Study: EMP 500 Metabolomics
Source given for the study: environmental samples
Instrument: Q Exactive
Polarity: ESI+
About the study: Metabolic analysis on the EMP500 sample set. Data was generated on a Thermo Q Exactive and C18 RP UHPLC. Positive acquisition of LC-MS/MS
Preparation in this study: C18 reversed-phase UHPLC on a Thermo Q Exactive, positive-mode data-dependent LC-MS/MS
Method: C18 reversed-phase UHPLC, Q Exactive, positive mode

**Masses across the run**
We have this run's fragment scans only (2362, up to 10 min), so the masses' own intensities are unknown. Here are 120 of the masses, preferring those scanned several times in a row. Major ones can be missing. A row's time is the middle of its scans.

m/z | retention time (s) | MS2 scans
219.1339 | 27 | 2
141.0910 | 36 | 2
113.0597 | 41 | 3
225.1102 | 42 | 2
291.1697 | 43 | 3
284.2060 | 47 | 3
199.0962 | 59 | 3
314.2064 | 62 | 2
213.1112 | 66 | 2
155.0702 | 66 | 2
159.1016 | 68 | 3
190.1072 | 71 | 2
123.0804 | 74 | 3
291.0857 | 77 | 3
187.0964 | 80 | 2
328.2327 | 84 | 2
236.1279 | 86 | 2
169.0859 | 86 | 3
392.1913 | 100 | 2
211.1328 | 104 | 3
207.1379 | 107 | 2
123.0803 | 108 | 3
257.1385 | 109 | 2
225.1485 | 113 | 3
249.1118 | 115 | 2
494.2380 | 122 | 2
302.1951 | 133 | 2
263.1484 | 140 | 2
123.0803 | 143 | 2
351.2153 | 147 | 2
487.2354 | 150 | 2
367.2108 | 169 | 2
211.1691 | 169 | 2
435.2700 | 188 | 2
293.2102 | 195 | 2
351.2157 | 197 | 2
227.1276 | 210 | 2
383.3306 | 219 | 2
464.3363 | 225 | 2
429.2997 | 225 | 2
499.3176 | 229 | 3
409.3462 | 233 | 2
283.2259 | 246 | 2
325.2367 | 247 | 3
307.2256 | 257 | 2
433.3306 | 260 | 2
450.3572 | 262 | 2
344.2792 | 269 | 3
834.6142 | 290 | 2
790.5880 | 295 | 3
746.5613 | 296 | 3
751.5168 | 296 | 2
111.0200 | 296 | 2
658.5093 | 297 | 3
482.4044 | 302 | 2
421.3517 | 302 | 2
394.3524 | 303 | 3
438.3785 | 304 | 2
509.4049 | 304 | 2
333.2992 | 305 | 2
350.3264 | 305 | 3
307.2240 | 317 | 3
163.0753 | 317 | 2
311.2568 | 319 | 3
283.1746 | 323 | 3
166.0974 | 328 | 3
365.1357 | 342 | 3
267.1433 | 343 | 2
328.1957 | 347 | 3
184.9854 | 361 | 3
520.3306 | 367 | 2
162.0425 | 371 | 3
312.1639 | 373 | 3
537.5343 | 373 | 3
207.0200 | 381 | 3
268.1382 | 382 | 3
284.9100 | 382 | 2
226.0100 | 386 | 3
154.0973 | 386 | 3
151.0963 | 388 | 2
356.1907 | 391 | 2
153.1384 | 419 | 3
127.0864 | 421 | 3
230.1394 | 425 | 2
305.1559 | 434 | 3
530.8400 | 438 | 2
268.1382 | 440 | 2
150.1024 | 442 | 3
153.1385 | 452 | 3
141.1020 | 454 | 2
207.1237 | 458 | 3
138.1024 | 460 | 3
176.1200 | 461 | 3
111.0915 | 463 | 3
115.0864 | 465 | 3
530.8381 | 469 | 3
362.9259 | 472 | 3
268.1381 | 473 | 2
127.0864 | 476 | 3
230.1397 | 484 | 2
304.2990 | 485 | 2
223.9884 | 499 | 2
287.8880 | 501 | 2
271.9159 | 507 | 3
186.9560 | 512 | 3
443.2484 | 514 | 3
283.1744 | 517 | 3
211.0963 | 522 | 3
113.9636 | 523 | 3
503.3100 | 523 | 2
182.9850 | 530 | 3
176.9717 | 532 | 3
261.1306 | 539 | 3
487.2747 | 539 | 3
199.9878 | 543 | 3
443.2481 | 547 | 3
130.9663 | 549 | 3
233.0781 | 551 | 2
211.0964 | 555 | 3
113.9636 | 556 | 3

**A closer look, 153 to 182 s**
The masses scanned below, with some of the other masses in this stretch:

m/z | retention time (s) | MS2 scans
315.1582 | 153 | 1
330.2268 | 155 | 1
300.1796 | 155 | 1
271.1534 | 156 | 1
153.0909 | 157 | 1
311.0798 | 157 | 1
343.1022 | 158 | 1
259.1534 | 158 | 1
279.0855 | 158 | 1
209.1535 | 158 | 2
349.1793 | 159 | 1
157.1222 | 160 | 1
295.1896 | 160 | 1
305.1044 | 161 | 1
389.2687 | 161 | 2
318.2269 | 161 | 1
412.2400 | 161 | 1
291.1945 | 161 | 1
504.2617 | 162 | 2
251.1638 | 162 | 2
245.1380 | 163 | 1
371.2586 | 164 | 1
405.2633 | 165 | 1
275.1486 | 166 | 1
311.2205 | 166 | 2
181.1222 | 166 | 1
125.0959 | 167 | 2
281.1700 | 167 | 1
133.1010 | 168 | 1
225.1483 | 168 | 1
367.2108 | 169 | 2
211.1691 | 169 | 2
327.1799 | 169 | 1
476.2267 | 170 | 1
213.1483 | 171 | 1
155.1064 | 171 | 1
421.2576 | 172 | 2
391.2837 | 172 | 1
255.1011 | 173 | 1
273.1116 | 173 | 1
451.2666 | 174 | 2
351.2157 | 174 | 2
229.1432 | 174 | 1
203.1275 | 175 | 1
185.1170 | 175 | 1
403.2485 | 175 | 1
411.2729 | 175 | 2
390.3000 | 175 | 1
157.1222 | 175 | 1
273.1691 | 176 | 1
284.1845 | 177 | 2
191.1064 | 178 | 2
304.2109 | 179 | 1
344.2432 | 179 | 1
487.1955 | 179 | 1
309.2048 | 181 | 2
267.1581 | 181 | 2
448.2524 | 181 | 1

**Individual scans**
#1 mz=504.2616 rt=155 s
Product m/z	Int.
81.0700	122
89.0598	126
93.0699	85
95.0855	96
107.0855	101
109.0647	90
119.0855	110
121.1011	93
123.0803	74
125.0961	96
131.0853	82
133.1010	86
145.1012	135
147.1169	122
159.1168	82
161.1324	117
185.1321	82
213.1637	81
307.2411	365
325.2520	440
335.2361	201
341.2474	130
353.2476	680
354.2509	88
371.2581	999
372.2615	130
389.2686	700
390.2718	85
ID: Ion C24H42NO8S+, likely [M+NH4]+ of C24H38O8S; structure open.

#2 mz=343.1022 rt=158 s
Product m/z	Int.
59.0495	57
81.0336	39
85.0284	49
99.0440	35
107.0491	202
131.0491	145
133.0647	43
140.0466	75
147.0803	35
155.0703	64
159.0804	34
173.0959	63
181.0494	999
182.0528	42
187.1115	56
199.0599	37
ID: Ion C15H19O9+, likely [M+H]+ of C15H18O9; structure open.
Assigned peaks: 187.1115: C13H15O+; 181.0494: C9H9O4+; 173.0959: C12H13O+; 155.0703: C8H11O3+; 133.0647: C9H9O+; 131.0491: C9H7O+; 107.0491: C7H7O+; 85.0284: C4H5O2+; 59.0495: C3H7O+

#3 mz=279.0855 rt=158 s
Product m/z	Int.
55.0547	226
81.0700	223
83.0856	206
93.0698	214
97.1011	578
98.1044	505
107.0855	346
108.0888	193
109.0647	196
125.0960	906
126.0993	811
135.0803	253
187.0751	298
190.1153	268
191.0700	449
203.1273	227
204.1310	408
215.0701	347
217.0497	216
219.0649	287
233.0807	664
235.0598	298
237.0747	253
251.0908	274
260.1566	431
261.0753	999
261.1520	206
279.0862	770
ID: The ion is C14H15O6+.
Assigned peaks: 279.0862: C14H15O6+ precursor; 261.0753: C14H13O5+; 251.0908: C13H15O5+; 237.0747: C12H13O5+; 235.0598: C12H11O5+; 233.0807: C13H13O4+; 219.0649: C12H11O4+; 217.0497: C12H9O4+; 215.0701: C13H11O3+; 191.0700: C11H11O3+; 187.0751: C12H11O2+; 135.0803: C9H11O+; 109.0647: C7H9O+; 107.0855: C8H11+; 93.0698: C7H9+; 83.0856: C6H11+; 81.0700: C6H9+; 55.0547: C4H7+

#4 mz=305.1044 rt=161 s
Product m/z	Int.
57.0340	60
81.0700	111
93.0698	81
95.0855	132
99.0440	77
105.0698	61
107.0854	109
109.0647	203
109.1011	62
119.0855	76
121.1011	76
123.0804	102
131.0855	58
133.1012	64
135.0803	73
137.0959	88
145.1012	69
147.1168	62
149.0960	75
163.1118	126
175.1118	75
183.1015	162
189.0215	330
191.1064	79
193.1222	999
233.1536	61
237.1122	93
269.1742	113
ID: Ranked ion formulas (unconfirmed): C13H21O6S+, score 0.66; C16H18ClN2O2+, score 0.27. The first would be C13H20O6S as [M+H]+. Assuming C13H21O6S+: fragments: 237.1122 C13H17O4+, 193.1222 C12H17O2+, 191.1064 C12H15O2+, 189.0215 C7H9O4S+, 183.1015 C10H15O3+, 175.1118 C12H15O+, 163.1118 C11H15O+, 149.0960 C10H13O+, 147.1168 C11H15+, 145.1012 C11H13+, 137.0959 C9H13O+, 135.0803 C9H11O+, 133.1012 C10H13+, 131.0855 C10H11+, 123.0804 C8H11O+, 121.1011 C9H13+, 119.0855 C9H11+, 109.1011 C8H13+, 109.0647 C7H9O+, 107.0854 C8H11+, 105.0698 C8H9+, 99.0440 C5H7O2+, 95.0855 C7H11+, 93.0698 C7H9+, 81.0700 C6H9+, 57.0340 C3H5O+.

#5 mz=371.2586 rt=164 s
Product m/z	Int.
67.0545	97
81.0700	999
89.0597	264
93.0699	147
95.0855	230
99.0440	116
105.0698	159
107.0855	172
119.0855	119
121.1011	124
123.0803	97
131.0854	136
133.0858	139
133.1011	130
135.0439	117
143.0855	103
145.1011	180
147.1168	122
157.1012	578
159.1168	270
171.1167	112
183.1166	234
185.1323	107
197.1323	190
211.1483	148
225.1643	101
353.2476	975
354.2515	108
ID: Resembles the [M+H-2H2O]+ spectrum of Muricholic acid (CC(CCC(=O)O)C1CCC2C3C(O)C(O)C4CC(O)CCC4(C)C3CCC12C, m/z 373.2737); the precursor differs by -H2. That gives C24H35O3+. The scaffold is a hypothesis.
Assigned peaks: 353.2476: C24H33O2+; 225.1643: C17H21+; 211.1483: C16H19+; 197.1323: C15H17+; 185.1323: C14H17+; 183.1166: C14H15+; 171.1167: C13H15+; 159.1168: C12H15+; 157.1012: C12H13+; 147.1168: C11H15+; 145.1011: C11H13+; 143.0855: C11H11+; 133.1011: C10H13+; 131.0854: C10H11+; 123.0803: C8H11O+; 121.1011: C9H13+; 119.0855: C9H11+; 107.0855: C8H11+; 105.0698: C8H9+; 99.0440: C5H7O2+; 95.0855: C7H11+; 93.0699: C7H9+; 81.0700: C6H9+; 67.0545: C5H7+

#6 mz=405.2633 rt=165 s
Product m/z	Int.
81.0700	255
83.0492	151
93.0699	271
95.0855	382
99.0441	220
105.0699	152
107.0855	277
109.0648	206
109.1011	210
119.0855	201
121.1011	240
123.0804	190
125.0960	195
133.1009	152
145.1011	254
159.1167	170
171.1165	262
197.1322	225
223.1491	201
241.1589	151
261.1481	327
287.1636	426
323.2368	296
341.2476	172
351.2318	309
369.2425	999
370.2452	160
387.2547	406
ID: The ion is C24H37O5+. Class: Steroids and steroid derivatives.
Ranked candidates: CC(CCC(=O)O)C1CCC2C3C(=CC(=O)C12C)C1(C)CCC(O)CC1CC3O as [M+H]+ (10%); CC(CC(O)C(=O)O)C1CCC2C3C(=O)CC4CC(O)CCC4(C)C3CC(O)C12C as [M+H-H2O]+ (in silico) (10%); other (80%)
Assigned peaks: 369.2425: C24H33O3+; 351.2318: C24H31O2+; 341.2476: C23H33O2+; 323.2368: C23H31O+; 287.1636: C18H23O3+; 261.1481: C16H21O3+; 241.1589: C17H21O+; 197.1322: C15H17+; 171.1165: C13H15+; 159.1167: C12H15+; 145.1011: C11H13+; 133.1009: C10H13+; 125.0960: C8H13O+; 123.0804: C8H11O+; 121.1011: C9H13+; 119.0855: C9H11+; 109.1011: C8H13+; 109.0648: C7H9O+; 107.0855: C8H11+; 105.0699: C8H9+; 99.0441: C5H7O2+; 95.0855: C7H11+; 93.0699: C7H9+; 83.0492: C5H7O+; 81.0700: C6H9+

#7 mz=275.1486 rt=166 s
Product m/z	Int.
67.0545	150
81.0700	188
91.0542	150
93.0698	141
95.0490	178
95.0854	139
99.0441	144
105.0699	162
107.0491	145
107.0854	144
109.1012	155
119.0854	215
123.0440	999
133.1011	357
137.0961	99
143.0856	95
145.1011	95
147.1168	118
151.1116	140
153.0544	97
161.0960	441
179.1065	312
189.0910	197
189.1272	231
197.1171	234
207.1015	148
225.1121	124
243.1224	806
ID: Ion C13H23O6+, likely [M+H]+ of C13H22O6; structure open.
Assigned peaks: 243.1224: C12H19O5+; 225.1121: C12H17O4+; 207.1015: C12H15O3+; 197.1171: C11H17O3+; 189.0910: C12H13O2+; 179.1065: C11H15O2+; 161.0960: C11H13O+; 151.1116: C10H15O+; 147.1168: C11H15+; 145.1011: C11H13+; 143.0856: C11H11+; 137.0961: C9H13O+; 133.1011: C10H13+; 123.0440: C7H7O2+; 119.0854: C9H11+; 109.1012: C8H13+; 107.0854: C8H11+; 107.0491: C7H7O+; 105.0699: C8H9+; 99.0441: C5H7O2+; 95.0854: C7H11+; 95.0490: C6H7O+; 93.0698: C7H9+; 91.0542: C7H7+; 81.0700: C6H9+; 67.0545: C5H7+

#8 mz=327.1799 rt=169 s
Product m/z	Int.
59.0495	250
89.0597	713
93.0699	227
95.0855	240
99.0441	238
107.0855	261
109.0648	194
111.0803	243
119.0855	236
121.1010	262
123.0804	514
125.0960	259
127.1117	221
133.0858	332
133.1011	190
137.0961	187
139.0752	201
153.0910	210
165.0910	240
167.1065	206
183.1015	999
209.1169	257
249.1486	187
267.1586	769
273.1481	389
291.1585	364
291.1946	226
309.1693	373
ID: The ion is C17H27O6+.
Assigned peaks: 309.1693: C17H25O5+; 291.1585: C17H23O4+; 273.1481: C17H21O3+; 267.1586: C15H23O4+; 249.1486: C15H21O3+; 209.1169: C12H17O3+; 183.1015: C10H15O3+; 167.1065: C10H15O2+; 165.0910: C10H13O2+; 153.0910: C9H13O2+; 139.0752: C8H11O2+; 137.0961: C9H13O+; 133.1011: C10H13+; 133.0858: C6H13O3+; 127.1117: C8H15O+; 125.0960: C8H13O+; 123.0804: C8H11O+; 121.1010: C9H13+; 119.0855: C9H11+; 111.0803: C7H11O+; 109.0648: C7H9O+; 107.0855: C8H11+; 99.0441: C5H7O2+; 95.0855: C7H11+; 93.0699: C7H9+; 89.0597: C4H9O2+; 59.0495: C3H7O+

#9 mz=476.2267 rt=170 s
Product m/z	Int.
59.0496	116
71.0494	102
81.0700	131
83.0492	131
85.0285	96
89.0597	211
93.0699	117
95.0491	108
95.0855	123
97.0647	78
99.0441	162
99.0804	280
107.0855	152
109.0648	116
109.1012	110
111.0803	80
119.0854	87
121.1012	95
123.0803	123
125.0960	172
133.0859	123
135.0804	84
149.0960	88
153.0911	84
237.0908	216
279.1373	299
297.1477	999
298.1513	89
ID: Ion formula probably C25H34NO8+.
Assigned peaks: 297.1477: C19H21O3+; 279.1373: C19H19O2+; 237.0908: C16H13O2+; 153.0911: C9H13O2+; 149.0960: C10H13O+; 135.0804: C9H11O+; 133.0859: C6H13O3+; 125.0960: C8H13O+; 123.0803: C8H11O+; 121.1012: C9H13+; 119.0854: C9H11+; 111.0803: C7H11O+; 109.1012: C8H13+; 109.0648: C7H9O+; 107.0855: C8H11+; 99.0804: C6H11O+; 99.0441: C5H7O2+; 97.0647: C6H9O+; 95.0855: C7H11+; 95.0491: C6H7O+; 93.0699: C7H9+; 89.0597: C4H9O2+; 85.0285: C4H5O2+; 83.0492: C5H7O+; 81.0700: C6H9+; 71.0494: C4H7O+; 59.0496: C3H7O+

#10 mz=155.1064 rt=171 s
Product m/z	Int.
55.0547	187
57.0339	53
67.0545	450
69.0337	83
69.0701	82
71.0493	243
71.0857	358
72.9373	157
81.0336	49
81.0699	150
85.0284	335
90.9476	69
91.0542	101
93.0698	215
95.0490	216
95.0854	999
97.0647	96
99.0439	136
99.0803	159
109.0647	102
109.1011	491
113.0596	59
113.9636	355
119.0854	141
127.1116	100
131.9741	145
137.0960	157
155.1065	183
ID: The ion is C9H15O2+.
Assigned peaks: 155.1065: C9H15O2+ precursor; 137.0960: C9H13O+; 127.1116: C8H15O+; 119.0854: C9H11+; 113.0596: C6H9O2+; 109.1011: C8H13+; 109.0647: C7H9O+; 99.0803: C6H11O+; 99.0439: C5H7O2+; 97.0647: C6H9O+; 95.0854: C7H11+; 95.0490: C6H7O+; 93.0698: C7H9+; 91.0542: C7H7+; 85.0284: C4H5O2+; 81.0699: C6H9+; 81.0336: C5H5O+; 71.0857: C5H11+; 71.0493: C4H7O+; 69.0701: C5H9+; 69.0337: C4H5O+; 67.0545: C5H7+; 57.0339: C3H5O+; 55.0547: C4H7+

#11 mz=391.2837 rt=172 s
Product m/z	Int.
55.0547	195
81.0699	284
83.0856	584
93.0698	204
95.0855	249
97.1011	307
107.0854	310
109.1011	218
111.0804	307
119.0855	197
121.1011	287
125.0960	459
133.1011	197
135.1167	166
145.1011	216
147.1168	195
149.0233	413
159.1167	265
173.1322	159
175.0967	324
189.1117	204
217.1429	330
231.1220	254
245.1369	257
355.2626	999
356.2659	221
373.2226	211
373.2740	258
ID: The ion is C24H39O4+.
Assigned peaks: 373.2740: C24H37O3+; 355.2626: C24H35O2+; 217.1429: C11H21O4+; 189.1117: C9H17O4+; 175.0967: C8H15O4+; 173.1322: C13H17+; 159.1167: C12H15+; 149.0233: C8H5O3+; 147.1168: C11H15+; 145.1011: C11H13+; 135.1167: C10H15+; 133.1011: C10H13+; 125.0960: C8H13O+; 121.1011: C9H13+; 119.0855: C9H11+; 111.0804: C7H11O+; 109.1011: C8H13+; 107.0854: C8H11+; 97.1011: C7H13+; 95.0855: C7H11+; 93.0698: C7H9+; 83.0856: C6H11+; 81.0699: C6H9+; 55.0547: C4H7+

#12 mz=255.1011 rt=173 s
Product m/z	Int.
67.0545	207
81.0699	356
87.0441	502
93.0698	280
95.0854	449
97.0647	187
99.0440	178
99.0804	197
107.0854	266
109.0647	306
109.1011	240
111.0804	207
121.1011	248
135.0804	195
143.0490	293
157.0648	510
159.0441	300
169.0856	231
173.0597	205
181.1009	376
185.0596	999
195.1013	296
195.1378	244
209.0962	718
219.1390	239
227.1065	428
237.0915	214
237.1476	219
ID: The ion is C16H15O3+.
Assigned peaks: 237.0915: C16H13O2+; 227.1065: C15H15O2+; 209.0962: C15H13O+; 185.0596: C12H9O2+; 181.1009: C14H13+; 173.0597: C11H9O2+; 159.0441: C10H7O2+; 157.0648: C11H9O+; 143.0490: C10H7O+; 135.0804: C9H11O+; 109.0647: C7H9O+; 107.0854: C8H11+; 99.0440: C5H7O2+; 97.0647: C6H9O+; 93.0698: C7H9+; 87.0441: C4H7O2+; 81.0699: C6H9+; 67.0545: C5H7+

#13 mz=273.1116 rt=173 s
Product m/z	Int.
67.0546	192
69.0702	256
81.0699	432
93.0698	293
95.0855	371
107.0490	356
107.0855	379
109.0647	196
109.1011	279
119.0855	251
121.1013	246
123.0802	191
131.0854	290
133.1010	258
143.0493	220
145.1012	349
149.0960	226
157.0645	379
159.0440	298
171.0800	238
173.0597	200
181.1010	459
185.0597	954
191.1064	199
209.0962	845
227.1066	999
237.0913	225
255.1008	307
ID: The ion is C16H17O4+.
Assigned peaks: 255.1008: C16H15O3+; 237.0913: C16H13O2+; 227.1066: C15H15O2+; 209.0962: C15H13O+; 191.1064: C12H15O2+; 185.0597: C12H9O2+; 181.1010: C14H13+; 173.0597: C11H9O2+; 171.0800: C12H11O+; 159.0440: C10H7O2+; 157.0645: C11H9O+; 149.0960: C10H13O+; 145.1012: C11H13+; 143.0493: C10H7O+; 133.1010: C10H13+; 131.0854: C10H11+; 123.0802: C8H11O+; 121.1013: C9H13+; 119.0855: C9H11+; 109.1011: C8H13+; 109.0647: C7H9O+; 107.0855: C8H11+; 107.0490: C7H7O+; 95.0855: C7H11+; 93.0698: C7H9+; 81.0699: C6H9+; 69.0702: C5H9+; 67.0546: C5H7+

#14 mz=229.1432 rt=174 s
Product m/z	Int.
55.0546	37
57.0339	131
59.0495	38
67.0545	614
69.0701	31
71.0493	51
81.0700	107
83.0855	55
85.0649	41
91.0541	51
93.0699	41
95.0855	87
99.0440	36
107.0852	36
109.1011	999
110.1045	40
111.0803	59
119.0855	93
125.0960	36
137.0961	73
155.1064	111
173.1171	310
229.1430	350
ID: Ion C12H21O4+, likely [M+H]+ of C12H20O4; structure open.
Assigned peaks: 229.1430: C12H21O4+ precursor; 173.1171: C9H17O3+; 155.1064: C9H15O2+; 137.0961: C9H13O+; 119.0855: C9H11+; 111.0803: C7H11O+; 109.1011: C8H13+; 95.0855: C7H11+; 93.0699: C7H9+; 91.0541: C7H7+; 85.0649: C5H9O+; 83.0855: C6H11+; 81.0700: C6H9+; 71.0493: C4H7O+; 67.0545: C5H7+; 57.0339: C3H5O+

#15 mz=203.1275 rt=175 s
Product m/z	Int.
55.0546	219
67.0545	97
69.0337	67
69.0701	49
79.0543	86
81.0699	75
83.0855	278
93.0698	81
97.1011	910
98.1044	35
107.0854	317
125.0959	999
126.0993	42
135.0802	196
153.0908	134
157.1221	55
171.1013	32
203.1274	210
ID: The ion is C10H19O4+.
Assigned peaks: 203.1274: C10H19O4+ precursor; 157.1221: C9H17O2+; 153.0908: C9H13O2+; 135.0802: C9H11O+; 125.0959: C8H13O+; 107.0854: C8H11+; 97.1011: C7H13+; 93.0698: C7H9+; 83.0855: C6H11+; 81.0699: C6H9+; 79.0543: C6H7+; 69.0701: C5H9+; 69.0337: C4H5O+; 67.0545: C5H7+; 55.0546: C4H7+

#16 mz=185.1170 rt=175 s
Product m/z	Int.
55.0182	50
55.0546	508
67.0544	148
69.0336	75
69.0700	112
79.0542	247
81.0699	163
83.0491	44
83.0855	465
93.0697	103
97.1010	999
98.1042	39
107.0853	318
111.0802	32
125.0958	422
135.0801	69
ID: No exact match. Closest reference: Azelaic acid, O=C(O)CCCCCCCC(=O)O ([M+H-H2O]+ 171.1016), shifted by +14.0157 (+CH2). Ion formula C10H17O3+. Reads as one more CH2 (methylated form or homolog).
Assigned peaks: 135.0801: C9H11O+; 125.0958: C8H13O+; 111.0802: C7H11O+; 107.0853: C8H11+; 97.1010: C7H13+; 93.0697: C7H9+; 83.0855: C6H11+; 83.0491: C5H7O+; 81.0699: C6H9+; 79.0542: C6H7+; 69.0700: C5H9+; 69.0336: C4H5O+; 67.0544: C5H7+; 55.0546: C4H7+; 55.0182: C3H3O+

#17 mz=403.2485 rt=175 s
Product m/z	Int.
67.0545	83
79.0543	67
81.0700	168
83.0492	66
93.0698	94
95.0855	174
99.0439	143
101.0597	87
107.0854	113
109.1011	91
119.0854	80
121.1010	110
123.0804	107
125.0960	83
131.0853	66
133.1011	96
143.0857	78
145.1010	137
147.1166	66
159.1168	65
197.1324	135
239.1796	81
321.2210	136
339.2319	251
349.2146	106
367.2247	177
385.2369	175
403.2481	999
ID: The ion is C24H35O5+.
Assigned peaks: 403.2481: C24H35O5+ precursor; 385.2369: C24H33O4+; 349.2146: C24H29O2+; 339.2319: C23H31O2+; 321.2210: C23H29O+; 239.1796: C18H23+; 197.1324: C15H17+; 159.1168: C12H15+; 147.1166: C11H15+; 145.1010: C11H13+; 143.0857: C11H11+; 133.1011: C10H13+; 131.0853: C10H11+; 125.0960: C8H13O+; 123.0804: C8H11O+; 121.1010: C9H13+; 119.0854: C9H11+; 109.1011: C8H13+; 107.0854: C8H11+; 101.0597: C5H9O2+; 99.0439: C5H7O2+; 95.0855: C7H11+; 93.0698: C7H9+; 83.0492: C5H7O+; 81.0700: C6H9+; 79.0543: C6H7+; 67.0545: C5H7+

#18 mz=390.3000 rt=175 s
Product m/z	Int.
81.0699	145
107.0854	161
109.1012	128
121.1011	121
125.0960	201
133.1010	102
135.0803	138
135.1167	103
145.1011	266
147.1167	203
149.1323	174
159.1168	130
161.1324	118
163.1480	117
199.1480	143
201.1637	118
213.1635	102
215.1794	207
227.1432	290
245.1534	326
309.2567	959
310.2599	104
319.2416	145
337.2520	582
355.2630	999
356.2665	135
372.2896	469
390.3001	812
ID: The ion is C24H40NO3+. Class: Steroids and steroid derivatives.
Assigned peaks: 390.3001: C24H40NO3+ precursor; 372.2896: C24H38NO2+; 355.2630: C24H35O2+; 337.2520: C24H33O+; 319.2416: C24H31+; 309.2567: C23H33+; 245.1534: C16H21O2+; 215.1794: C16H23+; 213.1635: C16H21+; 201.1637: C15H21+; 199.1480: C15H19+; 163.1480: C12H19+; 161.1324: C12H17+; 159.1168: C12H15+; 149.1323: C11H17+; 147.1167: C11H15+; 145.1011: C11H13+; 135.1167: C10H15+; 135.0803: C9H11O+; 133.1010: C10H13+; 125.0960: C8H13O+; 121.1011: C9H13+; 109.1012: C8H13+; 107.0854: C8H11+; 81.0699: C6H9+

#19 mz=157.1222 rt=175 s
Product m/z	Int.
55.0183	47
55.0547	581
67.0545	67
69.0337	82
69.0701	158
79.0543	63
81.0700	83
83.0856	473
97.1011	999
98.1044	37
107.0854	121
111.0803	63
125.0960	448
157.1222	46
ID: The ion is C9H17O2+.
Assigned peaks: 157.1222: C9H17O2+ precursor; 125.0960: C8H13O+; 111.0803: C7H11O+; 107.0854: C8H11+; 97.1011: C7H13+; 83.0856: C6H11+; 81.0700: C6H9+; 79.0543: C6H7+; 69.0701: C5H9+; 69.0337: C4H5O+; 67.0545: C5H7+; 55.0547: C4H7+; 55.0183: C3H3O+

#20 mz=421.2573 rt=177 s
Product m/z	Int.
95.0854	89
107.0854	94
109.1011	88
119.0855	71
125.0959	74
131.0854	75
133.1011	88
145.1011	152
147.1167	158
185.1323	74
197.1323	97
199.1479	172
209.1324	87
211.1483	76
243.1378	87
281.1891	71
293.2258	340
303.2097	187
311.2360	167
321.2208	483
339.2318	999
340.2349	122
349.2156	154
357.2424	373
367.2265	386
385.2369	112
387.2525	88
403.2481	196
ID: Ion C24H37O6+, likely [M+H]+ of C24H36O6; structure open. Class: Steroids and steroid derivatives.
Assigned peaks: 403.2481: C24H35O5+; 385.2369: C24H33O4+; 367.2265: C24H31O3+; 357.2424: C23H33O3+; 349.2156: C24H29O2+; 339.2318: C23H31O2+; 321.2208: C23H29O+; 311.2360: C22H31O+; 303.2097: C23H27+; 293.2258: C22H29+; 243.1378: C16H19O2+; 211.1483: C16H19+; 209.1324: C16H17+; 199.1479: C15H19+; 197.1323: C15H17+; 185.1323: C14H17+; 147.1167: C11H15+; 145.1011: C11H13+; 133.1011: C10H13+; 131.0854: C10H11+; 125.0959: C8H13O+; 119.0855: C9H11+; 109.1011: C8H13+; 107.0854: C8H11+; 95.0854: C7H11+

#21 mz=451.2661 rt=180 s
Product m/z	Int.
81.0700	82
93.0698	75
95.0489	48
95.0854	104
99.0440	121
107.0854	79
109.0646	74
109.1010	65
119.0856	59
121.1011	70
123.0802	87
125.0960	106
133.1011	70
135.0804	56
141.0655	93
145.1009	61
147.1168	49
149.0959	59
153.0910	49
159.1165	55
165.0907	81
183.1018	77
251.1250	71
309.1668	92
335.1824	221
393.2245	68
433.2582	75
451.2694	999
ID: Ion formula probably C25H39O7+. A better scan would help confirm this.
Assigned peaks: 451.2694: C25H39O7+ precursor; 433.2582: C25H37O6+; 183.1018: C10H15O3+; 165.0907: C10H13O2+; 159.1165: C12H15+; 153.0910: C9H13O2+; 149.0959: C10H13O+; 147.1168: C11H15+; 145.1009: C11H13+; 135.0804: C9H11O+; 133.1011: C10H13+; 125.0960: C8H13O+; 123.0802: C8H11O+; 121.1011: C9H13+; 119.0856: C9H11+; 109.1010: C8H13+; 109.0646: C7H9O+; 107.0854: C8H11+; 99.0440: C5H7O2+; 95.0854: C7H11+; 95.0489: C6H7O+; 93.0698: C7H9+; 81.0700: C6H9+

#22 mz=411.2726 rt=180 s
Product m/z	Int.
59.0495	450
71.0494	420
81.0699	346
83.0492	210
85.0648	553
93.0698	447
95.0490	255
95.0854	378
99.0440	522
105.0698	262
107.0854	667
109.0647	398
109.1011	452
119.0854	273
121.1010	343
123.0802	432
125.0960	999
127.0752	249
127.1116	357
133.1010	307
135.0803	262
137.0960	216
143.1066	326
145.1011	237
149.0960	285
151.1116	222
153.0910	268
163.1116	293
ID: Ion C23H39O6+, likely [M+H]+ of C23H38O6; structure open.
Assigned peaks: 163.1116: C11H15O+; 153.0910: C9H13O2+; 151.1116: C10H15O+; 149.0960: C10H13O+; 145.1011: C11H13+; 143.1066: C8H15O2+; 137.0960: C9H13O+; 135.0803: C9H11O+; 133.1010: C10H13+; 127.1116: C8H15O+; 127.0752: C7H11O2+; 125.0960: C8H13O+; 123.0802: C8H11O+; 121.1010: C9H13+; 119.0854: C9H11+; 109.1011: C8H13+; 109.0647: C7H9O+; 107.0854: C8H11+; 105.0698: C8H9+; 99.0440: C5H7O2+; 95.0854: C7H11+; 95.0490: C6H7O+; 93.0698: C7H9+; 85.0648: C5H9O+; 83.0492: C5H7O+; 81.0699: C6H9+; 71.0494: C4H7O+; 59.0495: C3H7O+

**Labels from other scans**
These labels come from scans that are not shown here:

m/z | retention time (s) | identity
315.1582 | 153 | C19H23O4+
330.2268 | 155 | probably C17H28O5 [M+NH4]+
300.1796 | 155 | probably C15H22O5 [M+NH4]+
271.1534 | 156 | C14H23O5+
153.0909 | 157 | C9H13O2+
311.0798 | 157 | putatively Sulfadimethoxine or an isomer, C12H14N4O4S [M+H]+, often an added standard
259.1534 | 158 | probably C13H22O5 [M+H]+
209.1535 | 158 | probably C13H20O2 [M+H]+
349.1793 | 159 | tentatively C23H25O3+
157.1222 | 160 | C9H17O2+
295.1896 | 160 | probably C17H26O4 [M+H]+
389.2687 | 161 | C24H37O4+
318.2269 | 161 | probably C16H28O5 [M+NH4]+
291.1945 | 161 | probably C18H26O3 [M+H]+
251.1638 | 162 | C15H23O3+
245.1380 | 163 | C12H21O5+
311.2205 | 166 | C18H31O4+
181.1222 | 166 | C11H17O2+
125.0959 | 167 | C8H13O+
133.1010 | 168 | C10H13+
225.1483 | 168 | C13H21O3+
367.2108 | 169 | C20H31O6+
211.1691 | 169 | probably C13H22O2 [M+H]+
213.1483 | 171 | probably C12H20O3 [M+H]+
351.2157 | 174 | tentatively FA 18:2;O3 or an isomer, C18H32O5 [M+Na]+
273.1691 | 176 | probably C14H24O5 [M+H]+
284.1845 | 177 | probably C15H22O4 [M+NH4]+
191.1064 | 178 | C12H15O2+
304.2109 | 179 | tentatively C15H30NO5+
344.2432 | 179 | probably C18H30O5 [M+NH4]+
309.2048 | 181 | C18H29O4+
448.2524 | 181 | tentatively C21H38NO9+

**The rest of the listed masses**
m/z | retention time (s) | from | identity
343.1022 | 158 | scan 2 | probably C15H18O9 [M+H]+
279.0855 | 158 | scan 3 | C14H15O6+
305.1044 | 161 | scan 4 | unknown
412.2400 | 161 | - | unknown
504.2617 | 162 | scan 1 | probably C24H38O8S [M+NH4]+
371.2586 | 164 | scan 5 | C24H35O3+
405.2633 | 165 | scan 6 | C24H37O5+
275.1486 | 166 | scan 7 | probably C13H22O6 [M+H]+
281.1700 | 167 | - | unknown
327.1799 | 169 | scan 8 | C17H27O6+
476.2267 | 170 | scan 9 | tentatively C25H34NO8+
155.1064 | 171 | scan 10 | C9H15O2+
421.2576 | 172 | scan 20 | probably C24H36O6 [M+H]+
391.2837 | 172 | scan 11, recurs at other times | C24H39O4+ (perhaps background, or a peak's tail)
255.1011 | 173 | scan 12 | C16H15O3+
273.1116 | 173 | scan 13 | C16H17O4+
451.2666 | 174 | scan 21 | tentatively C25H39O7+
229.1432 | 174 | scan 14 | probably C12H20O4 [M+H]+
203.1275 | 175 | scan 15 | C10H19O4+
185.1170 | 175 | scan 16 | C10H17O3+
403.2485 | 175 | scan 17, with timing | probably [M+H-H2O]+ of the molecule that gives 421.2576 (C24H36O6)
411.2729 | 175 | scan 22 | probably C23H38O6 [M+H]+
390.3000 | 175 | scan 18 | C24H40NO3+
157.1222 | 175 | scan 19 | C9H17O2+
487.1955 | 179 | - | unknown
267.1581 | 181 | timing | probably [M+H]+ of the molecule that gives 284.1845 (C15H22O4)

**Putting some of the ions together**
- At 172 s, 2 masses probably come from one molecule, C24H36O6: 421.2576 [M+H]+ and 403.2485 [M+H-H2O]+.
- At 177 s, 2 masses probably come from one molecule, C15H22O4: 284.1845 [M+NH4]+ and 267.1581 [M+H]+.